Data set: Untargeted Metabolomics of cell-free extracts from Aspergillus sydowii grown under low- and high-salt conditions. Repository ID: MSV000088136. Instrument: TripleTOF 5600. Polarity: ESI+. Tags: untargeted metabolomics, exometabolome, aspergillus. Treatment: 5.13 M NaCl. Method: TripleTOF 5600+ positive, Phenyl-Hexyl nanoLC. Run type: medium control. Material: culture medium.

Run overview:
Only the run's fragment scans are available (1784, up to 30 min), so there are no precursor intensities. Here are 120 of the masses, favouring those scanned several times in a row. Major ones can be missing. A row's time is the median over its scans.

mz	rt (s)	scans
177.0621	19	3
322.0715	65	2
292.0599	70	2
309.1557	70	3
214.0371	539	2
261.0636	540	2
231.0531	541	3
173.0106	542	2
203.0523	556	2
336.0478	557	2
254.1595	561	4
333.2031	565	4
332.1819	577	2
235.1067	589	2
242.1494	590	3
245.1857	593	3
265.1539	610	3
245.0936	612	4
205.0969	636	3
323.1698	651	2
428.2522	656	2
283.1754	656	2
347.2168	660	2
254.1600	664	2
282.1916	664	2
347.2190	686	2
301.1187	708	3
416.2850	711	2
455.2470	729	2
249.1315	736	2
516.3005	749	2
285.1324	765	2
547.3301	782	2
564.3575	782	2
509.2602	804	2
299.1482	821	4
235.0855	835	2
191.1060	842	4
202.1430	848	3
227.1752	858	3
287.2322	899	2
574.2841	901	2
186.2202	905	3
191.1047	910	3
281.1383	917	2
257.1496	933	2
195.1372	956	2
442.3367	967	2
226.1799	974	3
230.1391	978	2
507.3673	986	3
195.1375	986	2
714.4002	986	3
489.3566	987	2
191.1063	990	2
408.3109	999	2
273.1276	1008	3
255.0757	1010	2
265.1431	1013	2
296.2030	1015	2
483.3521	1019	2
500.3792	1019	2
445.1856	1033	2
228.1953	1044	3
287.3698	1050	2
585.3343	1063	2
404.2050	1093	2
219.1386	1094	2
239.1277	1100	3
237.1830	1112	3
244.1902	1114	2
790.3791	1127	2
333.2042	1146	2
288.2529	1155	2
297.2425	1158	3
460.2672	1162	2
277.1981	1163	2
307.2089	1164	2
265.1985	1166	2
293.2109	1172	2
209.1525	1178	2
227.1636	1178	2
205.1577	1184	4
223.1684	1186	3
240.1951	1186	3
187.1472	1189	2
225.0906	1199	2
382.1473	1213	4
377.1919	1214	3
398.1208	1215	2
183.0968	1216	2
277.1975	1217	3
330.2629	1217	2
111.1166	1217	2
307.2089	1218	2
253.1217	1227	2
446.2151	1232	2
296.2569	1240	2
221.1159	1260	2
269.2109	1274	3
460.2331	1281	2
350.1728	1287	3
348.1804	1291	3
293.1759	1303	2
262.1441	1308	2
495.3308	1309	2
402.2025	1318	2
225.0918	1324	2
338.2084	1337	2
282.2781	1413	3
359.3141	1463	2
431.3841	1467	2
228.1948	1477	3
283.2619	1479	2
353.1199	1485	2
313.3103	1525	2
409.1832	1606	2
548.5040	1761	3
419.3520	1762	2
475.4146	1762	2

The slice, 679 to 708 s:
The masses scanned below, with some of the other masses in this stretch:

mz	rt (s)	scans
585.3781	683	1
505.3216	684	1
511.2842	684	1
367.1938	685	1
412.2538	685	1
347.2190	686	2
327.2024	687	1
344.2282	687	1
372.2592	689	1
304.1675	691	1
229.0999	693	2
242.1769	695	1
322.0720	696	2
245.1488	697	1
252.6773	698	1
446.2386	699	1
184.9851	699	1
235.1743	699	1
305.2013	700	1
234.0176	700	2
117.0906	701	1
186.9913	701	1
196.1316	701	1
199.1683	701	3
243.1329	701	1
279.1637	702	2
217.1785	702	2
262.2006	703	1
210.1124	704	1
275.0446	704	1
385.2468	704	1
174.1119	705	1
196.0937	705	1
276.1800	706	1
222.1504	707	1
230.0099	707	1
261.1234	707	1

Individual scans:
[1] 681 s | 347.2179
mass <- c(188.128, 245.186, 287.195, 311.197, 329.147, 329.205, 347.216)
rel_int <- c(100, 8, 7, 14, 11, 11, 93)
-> Likely formula C16H30N2O6 ([M+H]+, ion C16H31N2O6+). (p = 0.99). Likely class: Carboxylic acids and derivatives.
Peak assignments: 347.216: precursor; 329.205: C16H29N2O5+ (H2O lost); 311.197: C16H27N2O4+ (2 H2O lost); 287.195: C14H27N2O4+ (C2H4O2 lost); 245.186: C12H25N2O3+; 188.128: C9H18NO3+

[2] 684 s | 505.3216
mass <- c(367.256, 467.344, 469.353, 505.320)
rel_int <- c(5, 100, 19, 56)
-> Best ion formula, uncertain: C22H49O12+. This ion alone may not settle the call. Some main peaks are unassigned, so the spectrum may be mixed.

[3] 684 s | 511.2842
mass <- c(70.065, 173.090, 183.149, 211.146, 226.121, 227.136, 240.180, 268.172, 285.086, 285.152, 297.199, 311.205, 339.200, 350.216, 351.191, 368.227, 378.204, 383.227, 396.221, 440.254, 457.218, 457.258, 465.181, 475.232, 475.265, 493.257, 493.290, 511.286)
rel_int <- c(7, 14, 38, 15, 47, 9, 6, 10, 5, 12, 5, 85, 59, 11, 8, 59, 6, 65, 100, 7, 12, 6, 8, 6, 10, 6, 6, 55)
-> Likely formula C23H38N6O7 ([M+H]+, ion C23H39N6O7+). (p = 0.80). Likely class: Polypeptides. This scan alone may not settle the call.
Peak assignments: 511.286: precursor; 475.265: C23H35N6O5+ (2 H2O lost); 457.258: C23H33N6O4+ (3 H2O lost); 396.221: C18H30N5O5+; 378.204: C19H28N3O5+; 368.227: C17H30N5O4+; 351.191: C18H27N2O5+; 297.199: C19H25N2O+; 285.152: C7H21N6O6+; 285.086: C10H13N4O6+; 268.172: C18H22NO+; 240.180: C11H22N5O+; 227.136: C6H19N4O5+; 183.149: C10H19N2O+; 70.065: C4H8N+

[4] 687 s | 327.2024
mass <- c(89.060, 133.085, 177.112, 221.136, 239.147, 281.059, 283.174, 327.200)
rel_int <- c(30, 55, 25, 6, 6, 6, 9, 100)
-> The ion is C14H31O8+. (p = 1.00). Likely class: Organooxygen compounds.
Peak assignments: 327.200: precursor; 283.174: C12H27O7+ (C2H4O lost); 239.147: C10H23O6+ (C4H8O2 lost); 177.112: C8H17O4+; 133.085: C6H13O3+; 89.060: C4H9O2+

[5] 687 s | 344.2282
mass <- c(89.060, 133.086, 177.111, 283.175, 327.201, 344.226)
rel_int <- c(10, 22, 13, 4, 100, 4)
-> [M+NH4]+ of C14H30O8: heptaethylene glycol, OCCOCCOCCOCCOCCOCCOCCO. (p = 0.97).
Peak assignments: 344.226: precursor; 327.201: C14H31O8+ (NH3 lost); 283.175: C12H27O7+ (piece *OCCOCCOCCOCCOCCOCCO); 177.111: C8H17O4+ (piece *CCOCCOCCOCCO); 133.086: C6H13O3+ (piece *CCOCCOCCO); 89.060: C4H9O2+ (piece *CCOCCO)
Chance of each structure for C14H30O8 [M+NH4]+: heptaethylene glycol, OCCOCCOCCOCCOCCOCCOCCO 97%; not listed 3%

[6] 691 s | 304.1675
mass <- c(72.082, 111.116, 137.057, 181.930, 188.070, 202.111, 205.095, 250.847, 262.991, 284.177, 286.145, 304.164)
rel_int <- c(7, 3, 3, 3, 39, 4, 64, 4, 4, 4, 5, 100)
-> Likely Val-trp, CC(C)C(N)C(=O)NC(Cc1c[nH]c2ccccc12)C(=O)O or a close isomer (C16H21N3O3, [M+H]+). (p = 0.75).
Peak assignments: 304.164: precursor; 205.095: C11H13N2O2+ (C5H9NO lost); 188.070: C11H10NO2+; 111.116: C8H15+; 72.082: C4H10N+
Chance of each structure for C16H21N3O3 [M+H]+: Val-trp, CC(C)C(N)C(=O)NC(Cc1c[nH]c2ccccc12)C(=O)O 43%; not listed 57%

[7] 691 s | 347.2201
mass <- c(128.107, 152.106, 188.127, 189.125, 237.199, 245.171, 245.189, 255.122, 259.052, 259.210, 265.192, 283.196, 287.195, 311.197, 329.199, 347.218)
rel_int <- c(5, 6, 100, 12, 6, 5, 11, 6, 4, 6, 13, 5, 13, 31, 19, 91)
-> Likely formula C16H30N2O6 ([M+H]+, ion C16H31N2O6+). (p = 0.96). Likely class: Carboxylic acids and derivatives.
Peak assignments: 347.218: precursor; 311.197: C16H27N2O4+ (2 H2O lost); 287.195: C14H27N2O4+ (C2H4O2 lost); 265.192: C15H25N2O2+; 255.122: C13H19O5+; 189.125: C8H17N2O3+; 188.127: C9H18NO3+; 152.106: C9H14NO+; 128.107: C7H14NO+

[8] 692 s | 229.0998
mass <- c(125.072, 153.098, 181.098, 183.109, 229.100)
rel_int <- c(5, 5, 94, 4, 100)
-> Likely formula C10H16N2O2S ([M+H]+, ion C10H17N2O2S+). (p = 0.95).
Peak assignments: 229.100: precursor; 181.098: C9H13N2O2+ (CH4S lost); 125.072: C6H9N2O+
Chance of each structure for C10H16N2O2S [M+H]+: cyclo(methionylpropyl), CSCCC1NC(=O)C2CCCN2C1=O 47%; not listed 53%

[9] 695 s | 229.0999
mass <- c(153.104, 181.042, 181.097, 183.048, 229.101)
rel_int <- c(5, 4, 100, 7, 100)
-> Likely formula C10H16N2O2S ([M+H]+, ion C10H17N2O2S+). (p = 0.95). Likely class: Carboxylic acids and derivatives.
Peak assignments: 229.101: precursor; 183.048: C9H11O2S+ (CH6N2 lost); 181.097: C9H13N2O2+ (CH4S lost); 181.042: C8H9N2OS+
Chance of each structure for C10H16N2O2S [M+H]+: cyclo(methionylpropyl), CSCCC1NC(=O)C2CCCN2C1=O 47%; not listed 53%

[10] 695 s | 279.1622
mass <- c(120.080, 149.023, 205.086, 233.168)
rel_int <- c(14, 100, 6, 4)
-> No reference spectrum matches. Ranked ion formulas (unconfirmed): C13H27O4S+ 0.10.

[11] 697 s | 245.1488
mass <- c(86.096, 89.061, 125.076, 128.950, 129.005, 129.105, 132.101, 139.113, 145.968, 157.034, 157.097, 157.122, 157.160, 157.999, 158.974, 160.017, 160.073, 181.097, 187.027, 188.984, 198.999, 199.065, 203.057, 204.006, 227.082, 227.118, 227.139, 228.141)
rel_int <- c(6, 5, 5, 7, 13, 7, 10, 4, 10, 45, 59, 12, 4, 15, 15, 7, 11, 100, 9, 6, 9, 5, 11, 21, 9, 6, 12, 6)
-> Best ion formula, uncertain: C11H21N2O4+. (p = 0.57).
Peak assignments: 227.139: C11H19N2O3+ (H2O lost); 181.097: C9H13N2O2+; 157.160: C10H21O+ (CN2O3 lost); 157.122: C9H17O2+ (C2H4N2O2 lost); 157.097: C7H13N2O2+ (C4H8O2 lost); 139.113: C9H15O+; 132.101: C6H14NO2+; 89.061: C4H9O2+; 86.096: C5H12N+

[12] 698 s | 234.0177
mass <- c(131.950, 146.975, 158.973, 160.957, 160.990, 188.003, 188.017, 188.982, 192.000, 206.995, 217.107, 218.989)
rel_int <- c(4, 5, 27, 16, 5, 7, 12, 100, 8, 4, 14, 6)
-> Reads as inorganic or metal-containing ion. This scan alone may not settle the call. (p = 0.78)

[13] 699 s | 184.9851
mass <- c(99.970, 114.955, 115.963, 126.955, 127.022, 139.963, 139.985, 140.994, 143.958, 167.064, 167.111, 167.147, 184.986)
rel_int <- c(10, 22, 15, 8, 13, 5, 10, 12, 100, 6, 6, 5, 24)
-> Reads as inorganic or metal-containing ion. (p = 0.80)

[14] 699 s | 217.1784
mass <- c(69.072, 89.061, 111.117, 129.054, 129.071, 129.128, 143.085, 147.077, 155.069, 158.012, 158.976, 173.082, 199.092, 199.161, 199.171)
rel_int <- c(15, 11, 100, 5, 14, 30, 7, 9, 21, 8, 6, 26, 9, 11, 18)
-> Likely formula C12H24O3 ([M+H]+, ion C12H25O3+). (p = 0.94).
Peak assignments: 199.171: C12H23O2+ (H2O lost); 129.128: C8H17O+ (C4H8O2 lost); 111.117: C8H15+
Chance of each structure for C12H24O3 [M+H]+: CC(C)C(=O)OCC(C)(C)C(O)C(C)C 20%; 3-hydroxy-2,4,4-trimethylpentyl 2-methylpropanoate, CC(C)C(=O)OCC(C)C(O)C(C)(C)C 3%; Propanoic acid, 2-methyl-, 2-ethyl-3-hydroxyhexyl ester, CCCC(O)C(CC)COC(=O)C(C)C 3%; not listed 74%

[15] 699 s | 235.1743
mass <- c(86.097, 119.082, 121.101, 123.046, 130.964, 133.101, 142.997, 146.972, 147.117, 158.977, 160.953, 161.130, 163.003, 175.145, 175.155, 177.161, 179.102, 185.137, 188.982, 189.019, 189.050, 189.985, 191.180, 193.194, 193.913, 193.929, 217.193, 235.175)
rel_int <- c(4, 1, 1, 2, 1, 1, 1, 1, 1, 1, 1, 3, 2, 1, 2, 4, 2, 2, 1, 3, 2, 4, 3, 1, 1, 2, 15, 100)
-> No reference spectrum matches. No confident formula.

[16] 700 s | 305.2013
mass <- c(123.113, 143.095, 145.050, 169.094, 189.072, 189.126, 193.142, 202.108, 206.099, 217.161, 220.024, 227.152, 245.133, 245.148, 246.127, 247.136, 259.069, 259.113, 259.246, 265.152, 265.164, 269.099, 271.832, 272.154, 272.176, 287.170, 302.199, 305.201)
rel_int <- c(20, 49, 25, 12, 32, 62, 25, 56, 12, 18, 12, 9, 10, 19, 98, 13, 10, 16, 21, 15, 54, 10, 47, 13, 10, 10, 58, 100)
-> Best ion formula, uncertain: C21H25N2+. Some main peaks are unassigned, so the spectrum may be mixed.

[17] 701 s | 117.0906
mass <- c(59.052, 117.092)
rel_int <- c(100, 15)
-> Best ion formula, uncertain: C6H13O2+. Some main peaks are unassigned, so the spectrum may be mixed.

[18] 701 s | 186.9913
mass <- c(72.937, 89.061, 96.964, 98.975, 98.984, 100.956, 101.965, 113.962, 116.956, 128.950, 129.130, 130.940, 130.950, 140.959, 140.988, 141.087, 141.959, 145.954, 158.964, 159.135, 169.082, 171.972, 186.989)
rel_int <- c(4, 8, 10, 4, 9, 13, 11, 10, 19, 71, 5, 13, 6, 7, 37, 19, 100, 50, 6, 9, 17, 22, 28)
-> Reads as inorganic or metal-containing ion. (p = 0.80)

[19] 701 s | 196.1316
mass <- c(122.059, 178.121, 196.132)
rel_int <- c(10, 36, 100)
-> Best ion formula, uncertain: C9H19NNaO2+. (p = 0.57).
Peak assignments: 196.132: precursor; 178.121: C9H17NNaO+ (H2O lost)

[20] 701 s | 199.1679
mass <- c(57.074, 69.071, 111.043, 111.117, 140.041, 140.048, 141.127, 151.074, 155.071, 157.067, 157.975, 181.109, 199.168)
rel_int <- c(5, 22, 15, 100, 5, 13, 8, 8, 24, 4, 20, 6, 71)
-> The ion is C12H23O2+. This scan alone may not settle the call. (p = 0.94).
Peak assignments: 199.168: precursor; 141.127: C9H17O+ (C3H6O lost); 111.117: C8H15+ (C4H8O2 lost); 69.071: C5H9+

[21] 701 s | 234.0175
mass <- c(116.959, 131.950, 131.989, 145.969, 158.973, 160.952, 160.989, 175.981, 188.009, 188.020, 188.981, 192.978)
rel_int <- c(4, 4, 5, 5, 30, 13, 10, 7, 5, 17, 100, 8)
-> Reads as inorganic or metal-containing ion. (p = 0.80)

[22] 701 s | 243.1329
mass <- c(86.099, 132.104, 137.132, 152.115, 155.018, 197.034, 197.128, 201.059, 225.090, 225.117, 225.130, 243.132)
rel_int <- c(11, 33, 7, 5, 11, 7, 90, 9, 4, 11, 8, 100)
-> Likely formula C11H18N2O4 ([M+H]+, ion C11H19N2O4+). This scan alone may not settle the call. (p = 0.81).
Peak assignments: 243.132: precursor; 197.128: C10H17N2O2+ (CH2O2 lost); 137.132: C10H17+
Chance of each structure for C11H18N2O4 [M+H]+: Pyroglutamylleucine, CC(C)CC(NC(=O)C1CCC(=O)N1)C(=O)O 28%; 2-[(5-oxopyrrolidine-2-carbonyl)amino]hexanoic acid, CCCCC(NC(=O)C1CCC(=O)N1)C(=O)O 5%; PyroglutamylIsoleucine, CCC(C)C(NC(=O)C1CCC(=O)N1)C(=O)O 4%; not listed 63%

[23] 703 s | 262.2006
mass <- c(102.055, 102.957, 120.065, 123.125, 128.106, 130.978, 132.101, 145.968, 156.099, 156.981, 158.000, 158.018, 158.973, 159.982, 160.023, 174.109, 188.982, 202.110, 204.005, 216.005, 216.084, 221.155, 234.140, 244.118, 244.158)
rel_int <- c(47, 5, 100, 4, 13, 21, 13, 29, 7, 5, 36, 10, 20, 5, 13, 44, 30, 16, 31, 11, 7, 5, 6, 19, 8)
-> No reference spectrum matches. No confident formula. Fragments with one fitting formula: 120.065 C4H10NO3+, 102.055 C4H8NO2+.

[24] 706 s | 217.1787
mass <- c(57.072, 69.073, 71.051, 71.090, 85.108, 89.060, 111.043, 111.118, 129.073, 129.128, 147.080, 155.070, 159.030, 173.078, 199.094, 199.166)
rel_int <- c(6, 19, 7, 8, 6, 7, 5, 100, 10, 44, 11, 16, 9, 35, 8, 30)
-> Likely formula C12H24O3 ([M+H]+, ion C12H25O3+). (p = 0.95).
Peak assignments: 129.128: C8H17O+ (C4H8O2 lost); 111.118: C8H15+
Chance of each structure for C12H24O3 [M+H]+: CC(C)C(=O)OCC(C)(C)C(O)C(C)C 20%; 3-hydroxy-2,4,4-trimethylpentyl 2-methylpropanoate, CC(C)C(=O)OCC(C)C(O)C(C)(C)C 3%; Propanoic acid, 2-methyl-, 2-ethyl-3-hydroxyhexyl ester, CCCC(O)C(CC)COC(=O)C(C)C 3%; not listed 74%

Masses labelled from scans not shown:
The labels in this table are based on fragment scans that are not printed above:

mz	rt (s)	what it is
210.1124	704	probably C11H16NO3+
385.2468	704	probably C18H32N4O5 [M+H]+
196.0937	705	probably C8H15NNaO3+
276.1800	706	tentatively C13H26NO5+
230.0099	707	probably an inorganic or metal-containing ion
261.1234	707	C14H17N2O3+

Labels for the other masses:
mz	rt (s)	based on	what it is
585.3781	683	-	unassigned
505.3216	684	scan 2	tentatively C22H49O12+ (the spectrum may be mixed)
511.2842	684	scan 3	probably C23H38N6O7 [M+H]+
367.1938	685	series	likely a PEG-type polymer or detergent, in a series with steps of C2H4O
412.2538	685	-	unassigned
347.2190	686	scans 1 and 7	probably C16H30N2O6 [M+H]+
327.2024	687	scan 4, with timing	probably [M+H]+ of the molecule that gives 344.2282 (heptaethylene glycol), usually a lab contaminant
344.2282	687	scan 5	heptaethylene glycol, C14H30O8 [M+NH4]+, usually a lab contaminant
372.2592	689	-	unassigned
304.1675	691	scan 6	likely Val-trp or an isomer, C16H21N3O3 [M+H]+
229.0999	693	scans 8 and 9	probably C10H16N2O2S [M+H]+
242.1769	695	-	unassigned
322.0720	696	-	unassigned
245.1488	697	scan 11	tentatively C11H21N2O4+
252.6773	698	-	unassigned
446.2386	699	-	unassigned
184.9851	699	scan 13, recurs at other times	probably an inorganic or metal-containing ion (perhaps background, or a peak's tail)
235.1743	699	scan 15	unassigned
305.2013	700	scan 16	tentatively C21H25N2+ (the spectrum may be mixed)
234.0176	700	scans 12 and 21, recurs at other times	probably an inorganic or metal-containing ion (perhaps background, or a peak's tail)
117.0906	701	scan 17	tentatively C6H13O2+ (the spectrum may be mixed)
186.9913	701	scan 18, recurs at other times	probably an inorganic or metal-containing ion (perhaps background, or a peak's tail)
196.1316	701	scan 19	tentatively C9H19NNaO2+
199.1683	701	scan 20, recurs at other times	probably C12H23O2+ (perhaps background, or a peak's tail)
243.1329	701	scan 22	probably C11H18N2O4 [M+H]+
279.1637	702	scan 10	unassigned
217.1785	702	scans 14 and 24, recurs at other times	probably C12H24O3 [M+H]+ (perhaps background, or a peak's tail)
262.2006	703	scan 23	unassigned
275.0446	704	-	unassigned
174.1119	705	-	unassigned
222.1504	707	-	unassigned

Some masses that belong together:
- At 687 s, 2 masses probably come from one molecule, heptaethylene glycol (C14H30O8), usually a lab contaminant: 344.2282 [M+NH4]+ and 327.2024 [M+H]+.